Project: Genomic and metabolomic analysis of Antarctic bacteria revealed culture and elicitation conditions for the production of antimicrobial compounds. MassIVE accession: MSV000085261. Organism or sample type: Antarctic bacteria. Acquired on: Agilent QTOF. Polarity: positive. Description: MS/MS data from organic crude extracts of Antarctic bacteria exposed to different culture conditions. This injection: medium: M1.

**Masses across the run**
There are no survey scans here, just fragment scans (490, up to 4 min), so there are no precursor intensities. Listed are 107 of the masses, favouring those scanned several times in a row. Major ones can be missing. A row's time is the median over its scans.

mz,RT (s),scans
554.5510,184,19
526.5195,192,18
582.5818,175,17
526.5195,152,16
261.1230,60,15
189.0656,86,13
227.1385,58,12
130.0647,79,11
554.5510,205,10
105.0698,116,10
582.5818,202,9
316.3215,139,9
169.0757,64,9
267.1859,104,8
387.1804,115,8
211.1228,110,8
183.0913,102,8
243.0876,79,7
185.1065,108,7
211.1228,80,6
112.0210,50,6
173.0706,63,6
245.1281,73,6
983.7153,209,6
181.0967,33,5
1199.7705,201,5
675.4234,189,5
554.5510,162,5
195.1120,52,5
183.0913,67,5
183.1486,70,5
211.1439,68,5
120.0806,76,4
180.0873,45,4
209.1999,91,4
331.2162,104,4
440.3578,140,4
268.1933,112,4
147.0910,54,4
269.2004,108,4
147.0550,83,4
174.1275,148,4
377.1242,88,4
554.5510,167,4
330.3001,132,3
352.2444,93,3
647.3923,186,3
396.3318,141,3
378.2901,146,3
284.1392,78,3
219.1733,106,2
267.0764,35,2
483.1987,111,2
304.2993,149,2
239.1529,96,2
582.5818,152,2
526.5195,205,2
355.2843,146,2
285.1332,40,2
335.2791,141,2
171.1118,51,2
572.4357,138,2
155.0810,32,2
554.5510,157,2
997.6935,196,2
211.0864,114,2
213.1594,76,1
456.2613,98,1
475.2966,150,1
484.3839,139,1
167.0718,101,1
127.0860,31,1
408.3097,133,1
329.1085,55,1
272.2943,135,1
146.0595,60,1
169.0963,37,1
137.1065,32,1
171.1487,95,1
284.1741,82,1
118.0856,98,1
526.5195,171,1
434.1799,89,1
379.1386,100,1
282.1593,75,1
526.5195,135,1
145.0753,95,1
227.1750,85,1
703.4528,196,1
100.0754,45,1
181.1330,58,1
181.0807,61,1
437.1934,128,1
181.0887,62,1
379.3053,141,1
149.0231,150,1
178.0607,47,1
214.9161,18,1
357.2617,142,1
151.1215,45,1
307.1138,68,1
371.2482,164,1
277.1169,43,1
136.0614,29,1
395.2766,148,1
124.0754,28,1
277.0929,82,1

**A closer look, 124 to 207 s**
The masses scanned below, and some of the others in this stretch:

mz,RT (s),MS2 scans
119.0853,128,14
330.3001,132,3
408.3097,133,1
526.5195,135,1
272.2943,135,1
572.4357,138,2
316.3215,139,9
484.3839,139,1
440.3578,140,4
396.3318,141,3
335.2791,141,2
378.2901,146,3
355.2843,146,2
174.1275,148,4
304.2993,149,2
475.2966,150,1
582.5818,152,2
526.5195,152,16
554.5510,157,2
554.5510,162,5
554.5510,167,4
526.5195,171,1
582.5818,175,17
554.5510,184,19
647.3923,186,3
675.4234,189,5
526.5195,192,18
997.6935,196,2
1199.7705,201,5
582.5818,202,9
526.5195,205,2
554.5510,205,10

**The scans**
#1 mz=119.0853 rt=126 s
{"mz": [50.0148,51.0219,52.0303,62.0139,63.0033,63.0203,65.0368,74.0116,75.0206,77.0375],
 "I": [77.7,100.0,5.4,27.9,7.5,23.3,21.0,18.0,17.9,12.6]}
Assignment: Composition C9H11+; not identified further. Confidence 1.00.
Annotated peaks:
- 77.0375: C6H5+ (C3H6 lost)
- 65.0368: C5H5+ (C4H6 lost)
- 51.0219: C4H3+ (C5H8 lost)

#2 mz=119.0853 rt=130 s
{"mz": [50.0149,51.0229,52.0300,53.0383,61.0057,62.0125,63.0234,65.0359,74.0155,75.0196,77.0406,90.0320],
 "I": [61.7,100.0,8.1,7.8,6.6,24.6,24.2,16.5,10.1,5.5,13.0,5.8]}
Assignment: Composition C9H11+; not identified further. Confidence 1.00.
Annotated peaks:
- 63.0234: C5H3+ (C4H8 lost)
- 53.0383: C4H5+ (C5H6 lost)
- 51.0229: C4H3+ (C5H8 lost)

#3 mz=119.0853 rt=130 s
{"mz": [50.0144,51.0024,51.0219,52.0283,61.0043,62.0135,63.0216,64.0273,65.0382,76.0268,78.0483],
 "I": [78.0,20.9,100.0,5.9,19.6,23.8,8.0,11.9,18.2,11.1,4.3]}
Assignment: Composition C9H11+; not identified further. Confidence 1.00.
Annotated peaks:
- 65.0382: C5H5+ (C4H6 lost)
- 63.0216: C5H3+ (C4H8 lost)
- 51.0219: C4H3+ (C5H8 lost)

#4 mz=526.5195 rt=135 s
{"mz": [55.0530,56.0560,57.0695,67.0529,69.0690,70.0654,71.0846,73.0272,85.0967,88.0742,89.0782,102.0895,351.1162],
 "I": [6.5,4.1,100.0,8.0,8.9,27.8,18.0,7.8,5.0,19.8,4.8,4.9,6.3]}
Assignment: Composition C33H68NO3+; not identified further. Confidence 0.96.
Annotated peaks:
- 73.0272: C3H5O2+
- 71.0846: C5H11+
- 69.0690: C5H9+
- 67.0529: C5H7+
- 57.0695: C4H9+
- 55.0530: C4H7+

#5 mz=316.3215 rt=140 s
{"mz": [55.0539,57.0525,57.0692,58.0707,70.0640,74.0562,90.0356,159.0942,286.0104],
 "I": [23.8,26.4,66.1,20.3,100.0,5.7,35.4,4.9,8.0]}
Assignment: Composition C19H42NO2+; not identified further. Confidence 1.00.
Annotated peaks:
- 70.0640: C4H8N+
- 57.0692: C4H9+
- 55.0539: C4H7+

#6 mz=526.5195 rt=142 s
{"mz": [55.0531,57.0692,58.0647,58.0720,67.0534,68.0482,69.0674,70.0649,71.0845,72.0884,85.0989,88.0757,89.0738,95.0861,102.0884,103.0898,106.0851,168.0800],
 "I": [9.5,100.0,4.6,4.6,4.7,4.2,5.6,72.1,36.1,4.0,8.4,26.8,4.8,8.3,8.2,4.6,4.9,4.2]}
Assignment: Composition C33H68NO3+; not identified further. Confidence 0.96.
Annotated peaks:
- 95.0861: C7H11+
- 71.0845: C5H11+
- 67.0534: C5H7+
- 57.0692: C4H9+
- 55.0531: C4H7+

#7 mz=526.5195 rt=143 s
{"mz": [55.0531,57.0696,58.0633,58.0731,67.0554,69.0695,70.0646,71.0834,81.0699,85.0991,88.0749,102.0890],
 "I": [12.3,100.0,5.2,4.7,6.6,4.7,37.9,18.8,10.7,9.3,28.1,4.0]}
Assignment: Composition C33H68NO3+; not identified further. Confidence 0.96.
Annotated peaks:
- 81.0699: C6H9+
- 69.0695: C5H9+
- 67.0554: C5H7+
- 57.0696: C4H9+
- 55.0531: C4H7+

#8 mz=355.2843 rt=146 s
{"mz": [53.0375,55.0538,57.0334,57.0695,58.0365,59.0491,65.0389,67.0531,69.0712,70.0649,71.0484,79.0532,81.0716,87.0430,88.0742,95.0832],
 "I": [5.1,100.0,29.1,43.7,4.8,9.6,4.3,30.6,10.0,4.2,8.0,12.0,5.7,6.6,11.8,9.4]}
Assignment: Composition C21H39O4+; not identified further. Confidence 1.00.
Annotated peaks:
- 87.0430: C4H7O2+
- 79.0532: C6H7+
- 71.0484: C4H7O+
- 69.0712: C5H9+
- 67.0531: C5H7+
- 65.0389: C5H5+
- 59.0491: C3H7O+
- 57.0695: C4H9+
- 57.0334: C3H5O+
- 55.0538: C4H7+
- 53.0375: C4H5+

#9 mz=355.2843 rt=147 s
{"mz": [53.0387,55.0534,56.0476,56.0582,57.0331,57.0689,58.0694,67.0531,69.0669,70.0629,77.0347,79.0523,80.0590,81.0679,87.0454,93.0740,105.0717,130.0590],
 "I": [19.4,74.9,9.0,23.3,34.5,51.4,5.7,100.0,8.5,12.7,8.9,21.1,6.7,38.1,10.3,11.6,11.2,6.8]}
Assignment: Composition C21H39O4+; not identified further. Confidence 1.00.
Annotated peaks:
- 87.0454: C4H7O2+
- 79.0523: C6H7+
- 67.0531: C5H7+
- 57.0689: C4H9+
- 57.0331: C3H5O+
- 55.0534: C4H7+
- 53.0387: C4H5+

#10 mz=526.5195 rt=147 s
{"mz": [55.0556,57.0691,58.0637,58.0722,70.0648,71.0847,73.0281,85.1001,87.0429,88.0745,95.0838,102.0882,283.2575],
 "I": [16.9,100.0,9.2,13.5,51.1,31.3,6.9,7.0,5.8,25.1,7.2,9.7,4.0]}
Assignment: Composition C33H68NO3+; not identified further. Confidence 0.96.
Annotated peaks:
- 95.0838: C7H11+
- 87.0429: C4H7O2+
- 85.1001: C6H13+
- 73.0281: C3H5O2+
- 71.0847: C5H11+
- 57.0691: C4H9+
- 55.0556: C4H7+

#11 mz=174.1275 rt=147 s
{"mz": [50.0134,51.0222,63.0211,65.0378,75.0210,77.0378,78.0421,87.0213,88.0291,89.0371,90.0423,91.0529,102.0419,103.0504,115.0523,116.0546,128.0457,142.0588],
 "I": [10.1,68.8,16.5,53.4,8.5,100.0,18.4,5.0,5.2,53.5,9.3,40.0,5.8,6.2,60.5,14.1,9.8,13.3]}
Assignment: Composition C12H16N+; not identified further. Confidence 1.00.
Annotated peaks:
- 115.0523: C9H7+ (C3H9N lost)
- 91.0529: C7H7+ (C5H9N lost)
- 89.0371: C7H5+ (C5H11N lost)
- 77.0378: C6H5+ (C6H11N lost)
- 65.0378: C5H5+ (C7H11N lost)
- 63.0211: C5H3+ (C7H13N lost)
- 51.0222: C4H3+ (C8H13N lost)

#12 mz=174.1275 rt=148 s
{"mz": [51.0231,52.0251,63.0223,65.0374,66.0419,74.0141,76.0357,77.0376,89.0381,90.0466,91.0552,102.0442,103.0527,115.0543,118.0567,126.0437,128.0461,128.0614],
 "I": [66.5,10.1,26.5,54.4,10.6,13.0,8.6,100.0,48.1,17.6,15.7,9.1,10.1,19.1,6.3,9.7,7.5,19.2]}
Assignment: Composition C12H16N+; not identified further. Confidence 1.00.
Annotated peaks:
- 115.0543: C9H7+ (C3H9N lost)
- 103.0527: C8H7+ (C4H9N lost)
- 91.0552: C7H7+ (C5H9N lost)
- 89.0381: C7H5+ (C5H11N lost)
- 77.0376: C6H5+ (C6H11N lost)
- 65.0374: C5H5+ (C7H11N lost)
- 63.0223: C5H3+ (C7H13N lost)
- 51.0231: C4H3+ (C8H13N lost)

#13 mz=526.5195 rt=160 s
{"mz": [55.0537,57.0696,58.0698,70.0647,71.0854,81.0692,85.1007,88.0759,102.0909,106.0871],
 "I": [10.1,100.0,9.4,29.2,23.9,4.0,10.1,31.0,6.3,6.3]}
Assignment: Composition C33H68NO3+; not identified further. Confidence 0.96.
Annotated peaks:
- 85.1007: C6H13+
- 81.0692: C6H9+
- 71.0854: C5H11+
- 57.0696: C4H9+
- 55.0537: C4H7+

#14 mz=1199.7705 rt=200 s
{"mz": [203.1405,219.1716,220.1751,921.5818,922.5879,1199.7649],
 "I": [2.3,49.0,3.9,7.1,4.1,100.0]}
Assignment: C73H108O12, seen as [M+Na]+; assigned to Antioxidant 1010, CC(C)(C)c1cc(CCC(=O)OCC(COC(=O)CCc2cc(C(C)(C)C)c(O)c(C(C)(C)C)c2)(COC(=O)CCc2cc(C(C)(C)C)c(O)c(C(C)(C)C)c2)COC(=O)CCc2cc(C(C)(C)C)c(O)c(C(C)(C)C)c2)cc(C(C)(C)C)c1O. Confidence 0.91.
Structure candidates for C73H108O12 [M+Na]+, most likely first:
- Antioxidant 1010, CC(C)(C)c1cc(CCC(=O)OCC(COC(=O)CCc2cc(C(C)(C)C)c(O)c(C(C)(C)C)c2)(COC(=O)CCc2cc(C(C)(C)C)c(O)c(C(C)(C)C)c2)COC(=O)CCc2cc(C(C)(C)C)c(O)c(C(C)(C)C)c2)cc(C(C)(C)C)c1O, p=0.91
- none of these, p=0.09

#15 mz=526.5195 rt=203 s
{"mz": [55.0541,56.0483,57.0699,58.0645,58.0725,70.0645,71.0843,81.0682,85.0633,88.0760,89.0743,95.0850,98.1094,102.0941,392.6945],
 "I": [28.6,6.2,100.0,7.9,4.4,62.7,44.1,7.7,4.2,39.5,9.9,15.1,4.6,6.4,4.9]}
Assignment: Composition C33H68NO3+; not identified further. Confidence 0.96.
Annotated peaks:
- 95.0850: C7H11+
- 85.0633: C5H9O+
- 81.0682: C6H9+
- 71.0843: C5H11+
- 57.0699: C4H9+
- 55.0541: C4H7+

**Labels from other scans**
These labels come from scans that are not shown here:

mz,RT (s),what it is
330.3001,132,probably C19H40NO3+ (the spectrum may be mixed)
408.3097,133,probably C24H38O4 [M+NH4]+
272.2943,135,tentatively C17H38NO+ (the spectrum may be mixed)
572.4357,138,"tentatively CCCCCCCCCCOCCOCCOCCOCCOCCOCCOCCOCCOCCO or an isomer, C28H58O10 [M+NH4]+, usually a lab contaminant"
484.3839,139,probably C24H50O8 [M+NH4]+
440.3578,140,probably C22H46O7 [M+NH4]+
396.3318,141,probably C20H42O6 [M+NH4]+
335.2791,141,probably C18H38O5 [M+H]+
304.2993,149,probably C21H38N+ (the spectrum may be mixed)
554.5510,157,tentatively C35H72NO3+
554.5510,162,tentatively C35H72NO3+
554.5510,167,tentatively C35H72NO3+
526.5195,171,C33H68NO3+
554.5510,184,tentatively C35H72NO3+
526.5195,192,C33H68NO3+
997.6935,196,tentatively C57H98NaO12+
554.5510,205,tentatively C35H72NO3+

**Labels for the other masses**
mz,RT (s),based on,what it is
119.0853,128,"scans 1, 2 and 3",C9H11+
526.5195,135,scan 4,C33H68NO3+
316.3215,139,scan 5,C19H42NO2+
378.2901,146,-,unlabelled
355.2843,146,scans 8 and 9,C21H39O4+
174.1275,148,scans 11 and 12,C12H16N+
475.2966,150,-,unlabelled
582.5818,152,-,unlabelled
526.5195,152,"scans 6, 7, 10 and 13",C33H68NO3+
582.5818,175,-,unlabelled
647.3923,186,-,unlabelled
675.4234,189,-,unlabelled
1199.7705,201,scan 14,"Antioxidant 1010, C73H108O12 [M+Na]+, usually a lab contaminant"
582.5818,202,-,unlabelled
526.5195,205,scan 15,C33H68NO3+